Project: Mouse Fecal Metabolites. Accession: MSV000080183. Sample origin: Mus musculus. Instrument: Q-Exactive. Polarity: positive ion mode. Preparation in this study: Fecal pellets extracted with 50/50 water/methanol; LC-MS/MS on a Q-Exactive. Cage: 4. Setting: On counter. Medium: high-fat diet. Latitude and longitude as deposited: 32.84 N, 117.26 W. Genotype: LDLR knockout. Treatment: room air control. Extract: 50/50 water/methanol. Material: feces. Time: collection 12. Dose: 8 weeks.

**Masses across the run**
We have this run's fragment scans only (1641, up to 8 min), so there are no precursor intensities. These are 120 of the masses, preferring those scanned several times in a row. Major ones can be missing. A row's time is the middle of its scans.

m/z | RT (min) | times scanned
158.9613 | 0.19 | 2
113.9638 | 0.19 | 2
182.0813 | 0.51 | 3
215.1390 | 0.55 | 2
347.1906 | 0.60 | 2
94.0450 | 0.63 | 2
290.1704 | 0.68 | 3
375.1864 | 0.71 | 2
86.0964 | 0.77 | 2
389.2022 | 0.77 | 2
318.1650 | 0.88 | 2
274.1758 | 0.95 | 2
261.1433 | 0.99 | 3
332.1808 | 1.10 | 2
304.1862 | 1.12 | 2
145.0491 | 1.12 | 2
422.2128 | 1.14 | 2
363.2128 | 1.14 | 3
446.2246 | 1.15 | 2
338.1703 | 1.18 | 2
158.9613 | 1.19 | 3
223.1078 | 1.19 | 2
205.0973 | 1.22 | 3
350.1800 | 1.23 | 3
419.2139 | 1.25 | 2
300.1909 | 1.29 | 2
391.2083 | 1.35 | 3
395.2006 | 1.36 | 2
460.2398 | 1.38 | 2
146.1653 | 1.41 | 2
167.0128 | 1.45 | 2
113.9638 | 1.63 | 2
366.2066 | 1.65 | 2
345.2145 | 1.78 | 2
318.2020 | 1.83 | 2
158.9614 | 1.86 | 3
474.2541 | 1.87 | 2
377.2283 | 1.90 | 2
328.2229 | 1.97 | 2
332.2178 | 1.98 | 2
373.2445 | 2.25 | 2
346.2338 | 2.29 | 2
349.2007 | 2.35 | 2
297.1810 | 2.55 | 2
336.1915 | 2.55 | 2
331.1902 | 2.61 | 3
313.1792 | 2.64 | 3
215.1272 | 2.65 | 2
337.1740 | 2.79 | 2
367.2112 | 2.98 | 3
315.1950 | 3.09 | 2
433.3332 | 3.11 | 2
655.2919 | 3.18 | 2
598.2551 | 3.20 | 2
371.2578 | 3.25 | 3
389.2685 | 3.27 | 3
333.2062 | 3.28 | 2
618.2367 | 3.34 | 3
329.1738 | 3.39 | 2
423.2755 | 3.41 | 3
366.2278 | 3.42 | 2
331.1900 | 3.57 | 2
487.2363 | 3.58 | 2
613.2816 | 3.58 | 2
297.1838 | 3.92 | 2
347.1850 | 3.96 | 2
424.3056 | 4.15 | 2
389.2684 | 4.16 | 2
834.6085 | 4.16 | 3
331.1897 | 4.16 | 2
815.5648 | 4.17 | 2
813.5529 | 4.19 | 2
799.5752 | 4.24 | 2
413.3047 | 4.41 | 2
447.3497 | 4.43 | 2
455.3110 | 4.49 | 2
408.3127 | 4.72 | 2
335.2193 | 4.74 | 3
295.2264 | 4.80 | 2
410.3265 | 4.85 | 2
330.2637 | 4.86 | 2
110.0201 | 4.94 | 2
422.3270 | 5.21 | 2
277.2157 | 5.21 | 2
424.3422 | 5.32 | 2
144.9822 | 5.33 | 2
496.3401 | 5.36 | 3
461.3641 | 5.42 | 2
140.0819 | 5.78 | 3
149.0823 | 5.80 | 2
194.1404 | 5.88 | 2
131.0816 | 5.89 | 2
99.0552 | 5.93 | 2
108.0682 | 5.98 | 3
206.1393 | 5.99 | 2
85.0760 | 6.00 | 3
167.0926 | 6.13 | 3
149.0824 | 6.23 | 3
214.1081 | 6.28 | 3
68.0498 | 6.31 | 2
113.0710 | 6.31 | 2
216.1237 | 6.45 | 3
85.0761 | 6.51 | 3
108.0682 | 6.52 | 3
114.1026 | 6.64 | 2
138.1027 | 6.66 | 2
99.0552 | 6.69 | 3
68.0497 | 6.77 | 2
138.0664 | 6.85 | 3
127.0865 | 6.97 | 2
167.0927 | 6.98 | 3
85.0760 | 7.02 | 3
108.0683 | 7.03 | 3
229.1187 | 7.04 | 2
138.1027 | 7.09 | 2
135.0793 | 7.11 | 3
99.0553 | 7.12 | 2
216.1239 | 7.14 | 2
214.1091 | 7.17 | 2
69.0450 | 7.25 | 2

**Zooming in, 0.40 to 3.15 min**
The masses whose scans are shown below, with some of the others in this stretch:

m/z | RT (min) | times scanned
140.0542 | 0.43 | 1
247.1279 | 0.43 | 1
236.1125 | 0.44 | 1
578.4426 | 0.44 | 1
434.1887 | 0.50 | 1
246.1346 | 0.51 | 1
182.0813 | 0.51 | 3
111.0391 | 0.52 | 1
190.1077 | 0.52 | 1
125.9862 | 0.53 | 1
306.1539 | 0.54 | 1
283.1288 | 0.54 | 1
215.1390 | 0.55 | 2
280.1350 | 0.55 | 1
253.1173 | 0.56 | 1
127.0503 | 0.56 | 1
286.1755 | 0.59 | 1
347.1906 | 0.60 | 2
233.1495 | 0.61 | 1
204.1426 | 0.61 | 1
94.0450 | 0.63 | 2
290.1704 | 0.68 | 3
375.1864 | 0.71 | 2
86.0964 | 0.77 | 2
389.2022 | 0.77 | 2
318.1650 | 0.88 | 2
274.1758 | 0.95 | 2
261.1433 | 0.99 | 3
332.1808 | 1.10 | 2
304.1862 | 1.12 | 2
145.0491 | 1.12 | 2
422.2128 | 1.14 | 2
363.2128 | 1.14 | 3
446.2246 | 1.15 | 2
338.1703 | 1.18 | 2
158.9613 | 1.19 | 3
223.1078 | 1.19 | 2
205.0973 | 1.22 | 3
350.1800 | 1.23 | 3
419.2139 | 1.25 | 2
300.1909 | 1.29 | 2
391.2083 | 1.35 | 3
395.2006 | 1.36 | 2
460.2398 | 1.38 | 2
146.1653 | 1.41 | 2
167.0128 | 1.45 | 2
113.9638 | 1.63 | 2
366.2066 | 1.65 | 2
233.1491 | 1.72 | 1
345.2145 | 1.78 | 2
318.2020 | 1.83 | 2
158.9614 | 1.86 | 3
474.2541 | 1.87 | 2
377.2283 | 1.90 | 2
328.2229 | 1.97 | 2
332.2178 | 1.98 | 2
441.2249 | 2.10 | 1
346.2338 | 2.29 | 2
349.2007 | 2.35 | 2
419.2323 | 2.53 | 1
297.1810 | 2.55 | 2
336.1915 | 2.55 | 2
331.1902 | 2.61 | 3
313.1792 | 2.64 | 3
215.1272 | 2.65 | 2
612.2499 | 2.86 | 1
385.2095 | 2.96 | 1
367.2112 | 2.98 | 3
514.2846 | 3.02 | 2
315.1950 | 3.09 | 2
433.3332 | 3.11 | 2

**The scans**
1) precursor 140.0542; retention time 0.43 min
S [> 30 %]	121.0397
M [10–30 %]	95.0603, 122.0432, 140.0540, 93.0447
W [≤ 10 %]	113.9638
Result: Unassigned.

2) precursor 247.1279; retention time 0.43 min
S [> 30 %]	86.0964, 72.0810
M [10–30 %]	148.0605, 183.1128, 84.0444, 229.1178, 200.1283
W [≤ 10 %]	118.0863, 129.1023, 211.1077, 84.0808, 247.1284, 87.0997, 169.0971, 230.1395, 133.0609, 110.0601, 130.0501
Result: C10H19N2O5+; most likely C10H18N2O5 as [M+H]+. No structure assigned. Estimated probability 0.98. Likely class: Carboxylic acids and derivatives.
Structure candidates for C10H18N2O5 [M+H]+, most likely first: 0.13 Ile-Asp, CCC(C)C(N)C(=O)NC(CC(=O)O)C(=O)O; 0.11 Leu-Asp, CC(C)CC(N)C(=O)NC(CC(=O)O)C(=O)O; 0.07 Asp-Ile, CCC(C)C(NC(=O)C(N)CC(=O)O)C(=O)O; 0.69 not listed
Fragment ions: 72.0810: C4H10N+; 84.0444: C4H6NO+; 84.0808: C5H10N+; 86.0964: C5H12N+; 110.0601: C6H8NO+; 118.0863: C5H12NO2+; 129.1023: C6H13N2O+; 130.0501: C5H8NO3+; 133.0609: C4H9N2O3+; 148.0605: C5H10NO4+; 169.0971: C8H13N2O2+; 183.1128: C9H15N2O2+; 211.1077: C10H15N2O3+; 229.1178: C10H17N2O4+; 247.1284: C10H19N2O5+ precursor

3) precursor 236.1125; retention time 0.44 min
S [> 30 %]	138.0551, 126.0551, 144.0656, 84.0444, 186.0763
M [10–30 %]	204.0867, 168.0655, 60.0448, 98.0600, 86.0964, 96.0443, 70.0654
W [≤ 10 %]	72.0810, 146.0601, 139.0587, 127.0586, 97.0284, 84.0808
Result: Likely Methyl 2-acetamido-2-deoxy-glucopyranoside, COC1OC(CO)C(O)C(O)C1NC(C)=O or a close isomer (C9H17NO6, [M+H]+). Estimated probability 0.82. Likely class: Organooxygen compounds.
Structure candidates for C9H17NO6 [M+H]+, most likely first: 0.29 Methyl 2-acetamido-2-deoxy-glucopyranoside, COC1OC(CO)C(O)C(O)C1NC(C)=O; 0.04 COC1OC(CO)C(O)C(NC(C)=O)C1O; 0.03 COC1OC(C(O)CO)C(O)C1NC(C)=O; 0.64 not listed
Fragment ions: 60.0448: C2H6NO+; 70.0654: C4H8N+; 72.0810: C4H10N+; 84.0444: C4H6NO+; 84.0808: C5H10N+; 86.0964: C5H12N+; 96.0443: C5H6NO+; 97.0284: C5H5O2+; 98.0600: C5H8NO+; 126.0551: C6H8NO2+; 138.0551: C7H8NO2+; 144.0656: C6H10NO3+; 146.0601: C9H8NO+; 168.0655: C8H10NO3+; 186.0763: C8H12NO4+; 204.0867: C8H14NO5+

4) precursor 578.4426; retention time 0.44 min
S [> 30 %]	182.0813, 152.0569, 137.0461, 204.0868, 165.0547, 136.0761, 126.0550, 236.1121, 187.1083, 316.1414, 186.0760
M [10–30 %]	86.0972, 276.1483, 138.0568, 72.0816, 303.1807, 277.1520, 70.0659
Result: Small ions: 86.0972 C5H12N+, 72.0816 C4H10N+, 70.0659 C4H8N+.

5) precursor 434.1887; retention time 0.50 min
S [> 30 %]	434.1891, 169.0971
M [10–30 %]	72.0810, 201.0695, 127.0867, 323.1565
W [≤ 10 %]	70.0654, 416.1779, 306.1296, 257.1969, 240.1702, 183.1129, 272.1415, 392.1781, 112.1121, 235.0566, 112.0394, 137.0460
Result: C17H32N5O4S2+; most likely C17H31N5O4S2 as [M+H]+. No structure assigned. Estimated probability 0.87. Likely class: Carboxylic acids and derivatives.
Fragment ions: 70.0654: C4H8N+; 72.0810: C4H10N+; 112.0394: C5H6NO2+; 112.1121: C7H14N+; 127.0867: C6H11N2O+; 169.0971: C8H13N2O2+; 183.1129: C9H15N2O2+; 240.1702: C12H22N3O2+; 257.1969: C12H25N4O2+; 272.1415: C12H22N3O2S+; 306.1296: C12H24N3O2S2+; 323.1565: C12H27N4O2S2+; 392.1781: C15H30N5O3S2+; 416.1779: C17H30N5O3S2+; 434.1891: C17H32N5O4S2+ precursor

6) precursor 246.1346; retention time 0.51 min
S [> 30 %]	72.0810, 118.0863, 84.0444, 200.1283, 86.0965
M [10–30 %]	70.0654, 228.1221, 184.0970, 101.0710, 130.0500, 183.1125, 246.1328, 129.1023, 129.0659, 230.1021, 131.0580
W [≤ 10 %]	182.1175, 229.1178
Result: C11H20NO5+; most likely C11H19NO5 as [M+H]+. No structure assigned. Estimated probability 0.89. Likely class: Carboxylic acids and derivatives.
Fragment ions: 70.0654: C4H8N+; 72.0810: C4H10N+; 84.0444: C4H6NO+; 86.0965: C5H12N+; 118.0863: C5H12NO2+; 130.0500: C5H8NO3+; 182.1175: C10H16NO2+; 184.0970: C9H14NO3+; 200.1283: C10H18NO3+; 228.1221: C11H18NO4+; 230.1021: C10H16NO5+; 246.1328: C11H20NO5+ precursor

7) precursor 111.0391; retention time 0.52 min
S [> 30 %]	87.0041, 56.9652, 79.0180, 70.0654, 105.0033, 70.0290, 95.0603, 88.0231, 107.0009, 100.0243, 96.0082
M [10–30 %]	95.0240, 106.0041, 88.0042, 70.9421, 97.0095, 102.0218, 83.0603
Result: No confident match or formula.

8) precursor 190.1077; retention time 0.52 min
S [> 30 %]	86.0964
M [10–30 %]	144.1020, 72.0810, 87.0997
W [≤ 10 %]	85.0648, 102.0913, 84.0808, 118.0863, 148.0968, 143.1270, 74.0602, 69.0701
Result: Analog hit: Gly-Ile | CCC(C)C(NC(=O)CN)C(=O)O | [M+H]+ | delta +0.9840 | +O -HN. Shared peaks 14, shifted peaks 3. Formula C8H15NO4, [M+H]+. Suggests NH replaced by O (such as amide to acid). Treat the relationship as a lead only.
Fragment ions: 69.0701: C5H9+; 72.0810: C4H10N+; 74.0602: C3H8NO+; 84.0808: C5H10N+; 85.0648: C5H9O+; 86.0964: C5H12N+; 118.0863: C5H12NO2+; 144.1020: C7H14NO2+; 148.0968: C6H14NO3+

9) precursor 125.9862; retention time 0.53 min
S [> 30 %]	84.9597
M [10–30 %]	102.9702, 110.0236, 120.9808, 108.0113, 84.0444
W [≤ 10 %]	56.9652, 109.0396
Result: Probably not a sample metabolite as such: calcium adduct ion, CaC3H4NO2+. Estimated probability 0.65.

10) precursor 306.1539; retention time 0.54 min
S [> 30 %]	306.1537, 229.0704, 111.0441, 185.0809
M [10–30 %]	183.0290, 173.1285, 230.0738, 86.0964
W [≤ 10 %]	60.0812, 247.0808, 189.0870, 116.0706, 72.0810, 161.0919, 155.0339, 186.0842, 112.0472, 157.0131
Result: Small ions: 116.0706 C5H10NO2+, 86.0964 C5H12N+, 72.0810 C4H10N+, 60.0812 C3H10N+.

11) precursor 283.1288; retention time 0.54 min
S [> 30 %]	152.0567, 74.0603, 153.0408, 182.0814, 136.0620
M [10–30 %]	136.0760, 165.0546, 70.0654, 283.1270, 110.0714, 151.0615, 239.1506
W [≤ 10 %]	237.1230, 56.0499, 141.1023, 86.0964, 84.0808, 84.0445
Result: Small ions: 86.0964 C5H12N+, 84.0808 C5H10N+, 84.0445 C4H6NO+, 74.0603 C3H8NO+, 70.0654 C4H8N+, 56.0499 C3H6N+.

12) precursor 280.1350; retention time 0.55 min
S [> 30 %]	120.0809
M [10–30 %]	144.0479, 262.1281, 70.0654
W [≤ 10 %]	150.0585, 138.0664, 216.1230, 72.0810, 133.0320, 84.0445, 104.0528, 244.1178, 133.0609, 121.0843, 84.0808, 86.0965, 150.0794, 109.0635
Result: Ranked ion formulas (unconfirmed): C15H22NO2S+ 0.11. Small ions: 120.0809 C8H10N+, 86.0965 C5H12N+, 84.0808 C5H10N+, 84.0445 C4H6NO+, 72.0810 C4H10N+, 70.0654 C4H8N+.

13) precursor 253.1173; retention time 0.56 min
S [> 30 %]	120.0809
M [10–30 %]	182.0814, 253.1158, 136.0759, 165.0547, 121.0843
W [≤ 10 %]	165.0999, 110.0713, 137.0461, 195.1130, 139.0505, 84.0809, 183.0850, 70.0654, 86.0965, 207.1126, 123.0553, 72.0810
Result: [M+H]+ of C12H16N2O4; a weak lead is H-Phe-Ser-OH, NC(Cc1ccccc1)C(=O)NC(CO)C(=O)O or something close to it. Estimated probability 0.52. Likely class: Carboxylic acids and derivatives.
Structure candidates for C12H16N2O4 [M+H]+, most likely first: 0.40 H-Phe-Ser-OH, NC(Cc1ccccc1)C(=O)NC(CO)C(=O)O; 0.07 CC(N)C(=O)NC(Cc1ccc(O)cc1)C(=O)O; 0.53 not listed
Fragment ions: 120.0809: C8H10N+; 136.0759: C8H10NO+; 139.0505: C6H7N2O2+; 165.0547: C9H9O3+; 182.0814: C9H12NO3+; 195.1130: C10H15N2O2+; 253.1158: C12H17N2O4+ precursor

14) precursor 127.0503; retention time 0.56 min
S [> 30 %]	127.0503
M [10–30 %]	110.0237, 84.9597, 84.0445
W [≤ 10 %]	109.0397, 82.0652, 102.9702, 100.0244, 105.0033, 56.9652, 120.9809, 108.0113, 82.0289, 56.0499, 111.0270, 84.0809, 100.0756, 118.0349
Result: Likely Thymine, Cc1cnc(O)nc1O (C5H6N2O2, [M+H]+). Estimated probability 0.87. Likely class: Diazines.
Structure candidates for C5H6N2O2 [M+H]+, most likely first: 0.87 Thymine, Cc1cnc(O)nc1O; 0.13 not listed
Fragment ions: 56.0499: C3H6N+; 82.0289: C4H4NO+; 84.0445: C4H6NO+; 109.0397: C5H5N2O+; 110.0237: C5H4NO2+; 127.0503: C5H7N2O2+ precursor

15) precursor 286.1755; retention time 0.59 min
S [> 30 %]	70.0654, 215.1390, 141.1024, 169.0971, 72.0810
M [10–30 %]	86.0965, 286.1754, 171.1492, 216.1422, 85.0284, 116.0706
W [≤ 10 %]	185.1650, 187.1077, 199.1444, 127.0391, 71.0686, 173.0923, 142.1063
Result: [M+H]+ of C13H23N3O4; a weak lead is Ala-Pro-Val, CC(N)C(=O)N1CCCC1C(=O)NC(C(=O)O)C(C)C or something close to it. Estimated probability 0.62.
Fragment ions: 70.0654: C4H8N+; 72.0810: C4H10N+; 85.0284: C4H5O2+; 86.0965: C5H12N+; 116.0706: C5H10NO2+; 127.0391: C6H7O3+; 141.1024: C7H13N2O+; 169.0971: C8H13N2O2+; 171.1492: C9H19N2O+; 185.1650: C10H21N2O+; 187.1077: C8H15N2O3+; 199.1444: C10H19N2O2+; 215.1390: C10H19N2O3+; 286.1754: C13H24N3O4+ precursor

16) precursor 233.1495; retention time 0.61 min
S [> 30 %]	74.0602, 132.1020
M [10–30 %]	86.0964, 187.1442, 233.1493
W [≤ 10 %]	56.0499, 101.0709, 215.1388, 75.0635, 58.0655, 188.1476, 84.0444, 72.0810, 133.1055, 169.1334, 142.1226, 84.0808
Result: C10H21N2O4+; most likely C10H20N2O4 as [M+H]+. No structure assigned. Estimated probability 0.99. Likely class: Carboxylic acids and derivatives.
Fragment ions: 56.0499: C3H6N+; 74.0602: C3H8NO+; 86.0964: C5H12N+; 101.0709: C4H9N2O+; 132.1020: C6H14NO2+; 187.1442: C9H19N2O2+; 215.1388: C10H19N2O3+; 233.1493: C10H21N2O4+ precursor

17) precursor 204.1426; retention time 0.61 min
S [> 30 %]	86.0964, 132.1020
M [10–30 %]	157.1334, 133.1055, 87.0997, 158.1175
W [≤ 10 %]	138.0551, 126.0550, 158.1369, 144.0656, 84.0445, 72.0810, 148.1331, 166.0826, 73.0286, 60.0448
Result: Best ion formula, uncertain: C10H22NOS+. The call may need more than this one scan. Much of the strong signal is not assigned to this ion.

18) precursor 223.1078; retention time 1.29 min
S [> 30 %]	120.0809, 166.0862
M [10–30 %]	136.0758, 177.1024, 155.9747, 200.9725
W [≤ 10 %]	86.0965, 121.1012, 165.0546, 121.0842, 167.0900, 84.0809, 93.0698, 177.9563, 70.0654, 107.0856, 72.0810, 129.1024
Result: C11H15N2O3+; most likely C11H14N2O3 as [M+H]+. No structure assigned. Estimated probability 0.76.
Structure candidates for C11H14N2O3 [M+H]+, most likely first: 0.11 Glycyl-phenylalanine, NCC(=O)NC(Cc1ccccc1)C(=O)O; 0.89 not listed
Fragment ions: 70.0654: C4H8N+; 72.0810: C4H10N+; 84.0809: C5H10N+; 86.0965: C5H12N+; 93.0698: C7H9+; 107.0856: C8H11+; 120.0809: C8H10N+; 121.1012: C9H13+; 136.0758: C8H10NO+; 165.0546: C9H9O3+; 166.0862: C9H12NO2+; 177.1024: C10H13N2O+

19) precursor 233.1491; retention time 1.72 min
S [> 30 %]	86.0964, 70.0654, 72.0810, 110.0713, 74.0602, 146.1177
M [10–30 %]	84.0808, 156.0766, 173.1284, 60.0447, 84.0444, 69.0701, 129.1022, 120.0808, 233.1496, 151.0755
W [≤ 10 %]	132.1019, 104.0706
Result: Tentative: Threonylleucine (C10H20N2O4, [M+H]+), CC(C)CC(NC(=O)C(N)C(C)O)C(=O)O, or a close isomer.
Fragment ions: 60.0447: C2H6NO+; 69.0701: C5H9+; 70.0654: C4H8N+; 72.0810: C4H10N+; 74.0602: C3H8NO+; 84.0444: C4H6NO+; 84.0808: C5H10N+; 86.0964: C5H12N+; 120.0808: C8H10N+; 129.1022: C6H13N2O+; 132.1019: C6H14NO2+; 233.1496: C10H21N2O4+ precursor

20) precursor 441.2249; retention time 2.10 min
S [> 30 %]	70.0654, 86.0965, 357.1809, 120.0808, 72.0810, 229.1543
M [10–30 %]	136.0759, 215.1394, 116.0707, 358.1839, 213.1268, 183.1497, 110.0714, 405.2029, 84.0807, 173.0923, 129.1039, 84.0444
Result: Ranked ion formulas (unconfirmed): C21H33N2O8+ 0.09. Losses from the precursor: 2 H2O to 405.2029. Small ions: 120.0808 C8H10N+, 116.0707 C5H10NO2+, 86.0965 C5H12N+, 84.0807 C5H10N+, 84.0444 C4H6NO+, 72.0810 C4H10N+, 70.0654 C4H8N+.

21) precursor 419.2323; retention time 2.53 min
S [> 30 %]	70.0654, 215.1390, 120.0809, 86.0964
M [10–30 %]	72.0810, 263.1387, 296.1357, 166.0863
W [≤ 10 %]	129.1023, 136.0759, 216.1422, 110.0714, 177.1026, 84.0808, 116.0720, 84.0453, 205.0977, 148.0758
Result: C21H31N4O5+; most likely C21H30N4O5 as [M+H]+. No structure assigned. Estimated probability 0.94. Likely class: Polypeptides.
Structure candidates for C21H30N4O5 [M+H]+, most likely first: 0.22 CC(C)C(NC(=O)C1CCCN1C(=O)C(Cc1ccccc1)NC(=O)CN)C(=O)O (in silico); 0.78 not listed
Fragment ions: 70.0654: C4H8N+; 72.0810: C4H10N+; 84.0453: C4H6NO+; 84.0808: C5H10N+; 86.0964: C5H12N+; 110.0714: C5H8N3+; 120.0809: C8H10N+; 129.1023: C6H13N2O+; 136.0759: C8H10NO+; 148.0758: C9H10NO+; 166.0863: C9H12NO2+; 177.1026: C10H13N2O+; 205.0977: C11H13N2O2+; 215.1390: C10H19N2O3+; 263.1387: C14H19N2O3+; 296.1357: C14H20N2O5+•

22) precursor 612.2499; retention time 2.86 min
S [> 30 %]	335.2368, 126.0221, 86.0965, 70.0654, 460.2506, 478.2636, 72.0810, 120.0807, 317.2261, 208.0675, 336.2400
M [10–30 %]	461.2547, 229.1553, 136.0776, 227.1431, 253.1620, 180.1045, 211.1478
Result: C26H46NO11S2+; most likely C26H45NO11S2 as [M+H]+. No structure assigned. Estimated probability 0.91. Likely class: Steroids and steroid derivatives.
Fragment ions: 70.0654: C4H8N+; 72.0810: C4H10N+; 86.0965: C5H12N+; 120.0807: C8H10N+; 126.0221: C2H8NO3S+; 180.1045: C7H18NO2S+; 211.1478: C16H19+; 227.1431: C16H19O+; 253.1620: C15H25OS+; 317.2261: C24H29+; 335.2368: C24H31O+; 460.2506: C23H40O7S+•

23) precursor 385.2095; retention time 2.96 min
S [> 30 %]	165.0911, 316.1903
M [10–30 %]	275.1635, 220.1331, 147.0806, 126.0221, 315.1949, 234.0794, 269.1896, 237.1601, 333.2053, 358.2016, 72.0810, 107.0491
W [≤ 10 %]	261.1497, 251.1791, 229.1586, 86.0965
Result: Best ion formula, uncertain: C22H29N2O4+. Estimated probability 0.78.
Fragment ions: 72.0810: C4H10N+; 86.0965: C5H12N+; 107.0491: C7H7O+; 147.0806: C10H11O+; 165.0911: C10H13O2+; 220.1331: C13H18NO2+; 229.1586: C16H21O+; 237.1601: C13H21N2O2+; 251.1791: C19H23+; 261.1497: C16H21O3+; 269.1896: C19H25O+; 275.1635: C17H23O3+; 315.1949: C20H27O3+; 316.1903: C19H26NO3+; 358.2016: C21H28NO4+

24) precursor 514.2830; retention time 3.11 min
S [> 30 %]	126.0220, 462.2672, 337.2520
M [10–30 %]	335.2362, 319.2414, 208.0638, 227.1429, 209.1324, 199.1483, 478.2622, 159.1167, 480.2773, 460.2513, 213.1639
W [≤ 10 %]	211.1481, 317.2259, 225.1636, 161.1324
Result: [M+H]+ of C26H43NO7S; a weak lead is CC(CCC(=O)NCCS(=O)(=O)O)C1CCC2C3C(O)CC4CC(=O)CCC4(C)C3CC(O)C12C or something close to it. Estimated probability 0.67. Likely class: Steroids and steroid derivatives. This scan alone may not settle the call.
Fragment ions: 126.0220: C2H8NO3S+; 159.1167: C12H15+; 161.1324: C12H17+; 199.1483: C15H19+; 208.0638: C7H14NO4S+; 209.1324: C16H17+; 211.1481: C16H19+; 213.1639: C16H21+; 225.1636: C17H21+; 227.1429: C16H19O+; 317.2259: C24H29+; 319.2414: C24H31+; 335.2362: C24H31O+; 337.2520: C24H33O+; 460.2513: C26H38NO4S+; 478.2622: C26H40NO5S+

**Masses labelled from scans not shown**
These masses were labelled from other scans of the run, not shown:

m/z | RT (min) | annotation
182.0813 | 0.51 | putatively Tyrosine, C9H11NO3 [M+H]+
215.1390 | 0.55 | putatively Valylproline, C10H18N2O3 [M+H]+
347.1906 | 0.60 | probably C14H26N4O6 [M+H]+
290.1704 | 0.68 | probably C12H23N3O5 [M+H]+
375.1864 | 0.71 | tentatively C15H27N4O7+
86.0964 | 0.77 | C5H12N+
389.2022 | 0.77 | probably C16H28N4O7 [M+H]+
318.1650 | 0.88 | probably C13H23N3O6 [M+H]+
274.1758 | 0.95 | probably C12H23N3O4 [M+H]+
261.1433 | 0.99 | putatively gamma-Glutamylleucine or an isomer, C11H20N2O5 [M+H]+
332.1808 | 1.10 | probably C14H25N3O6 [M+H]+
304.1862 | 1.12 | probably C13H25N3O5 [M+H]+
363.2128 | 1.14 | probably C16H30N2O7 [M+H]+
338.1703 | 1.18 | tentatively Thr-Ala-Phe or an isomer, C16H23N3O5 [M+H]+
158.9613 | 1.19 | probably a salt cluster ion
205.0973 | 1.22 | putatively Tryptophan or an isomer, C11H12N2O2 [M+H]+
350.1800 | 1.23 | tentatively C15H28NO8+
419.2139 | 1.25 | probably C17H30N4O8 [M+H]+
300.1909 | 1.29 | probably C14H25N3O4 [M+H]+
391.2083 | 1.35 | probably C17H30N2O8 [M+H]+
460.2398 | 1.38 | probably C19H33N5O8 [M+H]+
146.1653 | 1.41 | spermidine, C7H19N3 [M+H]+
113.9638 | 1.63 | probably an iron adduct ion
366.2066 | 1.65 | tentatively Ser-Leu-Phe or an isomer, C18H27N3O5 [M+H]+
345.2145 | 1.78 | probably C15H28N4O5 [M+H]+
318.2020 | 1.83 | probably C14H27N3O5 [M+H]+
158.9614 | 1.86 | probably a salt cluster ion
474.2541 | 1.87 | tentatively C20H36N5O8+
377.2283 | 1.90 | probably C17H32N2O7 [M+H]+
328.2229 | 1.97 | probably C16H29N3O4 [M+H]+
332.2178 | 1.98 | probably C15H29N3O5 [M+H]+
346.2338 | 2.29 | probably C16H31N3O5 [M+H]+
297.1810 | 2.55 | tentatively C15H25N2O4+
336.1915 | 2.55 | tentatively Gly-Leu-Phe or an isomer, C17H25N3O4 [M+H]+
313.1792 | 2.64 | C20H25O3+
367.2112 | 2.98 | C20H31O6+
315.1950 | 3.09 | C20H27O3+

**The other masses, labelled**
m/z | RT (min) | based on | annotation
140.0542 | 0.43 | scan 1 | unknown
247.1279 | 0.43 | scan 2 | probably C10H18N2O5 [M+H]+
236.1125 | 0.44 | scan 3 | likely Methyl 2-acetamido-2-deoxy-glucopyranoside or an isomer, C9H17NO6 [M+H]+
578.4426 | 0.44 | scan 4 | unknown
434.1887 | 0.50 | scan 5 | probably C17H31N5O4S2 [M+H]+
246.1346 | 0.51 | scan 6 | probably C11H19NO5 [M+H]+
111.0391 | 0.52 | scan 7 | unknown
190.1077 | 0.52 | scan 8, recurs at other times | probably C8H15NO4 [M+H]+ (perhaps background, or a peak's tail)
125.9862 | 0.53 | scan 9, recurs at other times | probably a calcium adduct ion (perhaps background, or a peak's tail)
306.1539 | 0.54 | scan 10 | unknown
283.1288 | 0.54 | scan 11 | unknown
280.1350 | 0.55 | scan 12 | unknown
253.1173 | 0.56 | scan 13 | tentatively H-Phe-Ser-OH or an isomer, C12H16N2O4 [M+H]+
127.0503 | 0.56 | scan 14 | likely Thymine, C5H6N2O2 [M+H]+
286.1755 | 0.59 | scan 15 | tentatively Ala-Pro-Val or an isomer, C13H23N3O4 [M+H]+
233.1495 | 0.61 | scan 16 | probably C10H20N2O4 [M+H]+
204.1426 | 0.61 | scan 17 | tentatively C10H22NOS+ (the spectrum may be mixed)
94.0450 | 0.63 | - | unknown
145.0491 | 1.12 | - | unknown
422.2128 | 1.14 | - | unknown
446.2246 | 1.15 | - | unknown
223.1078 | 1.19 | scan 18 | probably C11H14N2O3 [M+H]+
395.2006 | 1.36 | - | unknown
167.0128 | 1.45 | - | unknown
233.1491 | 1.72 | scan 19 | tentatively Threonylleucine or an isomer, C10H20N2O4 [M+H]+
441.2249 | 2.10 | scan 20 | unknown
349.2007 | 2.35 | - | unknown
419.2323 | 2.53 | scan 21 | probably C21H30N4O5 [M+H]+
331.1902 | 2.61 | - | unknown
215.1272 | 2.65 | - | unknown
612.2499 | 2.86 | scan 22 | probably C26H45NO11S2 [M+H]+
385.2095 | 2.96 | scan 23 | tentatively C22H29N2O4+
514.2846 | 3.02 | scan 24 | tentatively CC(CCC(=O)NCCS(=O)(=O)O)C1CCC2C3C(O)CC4CC(=O)CCC4(C)C3CC(O)C12C or an isomer, C26H43NO7S [M+H]+
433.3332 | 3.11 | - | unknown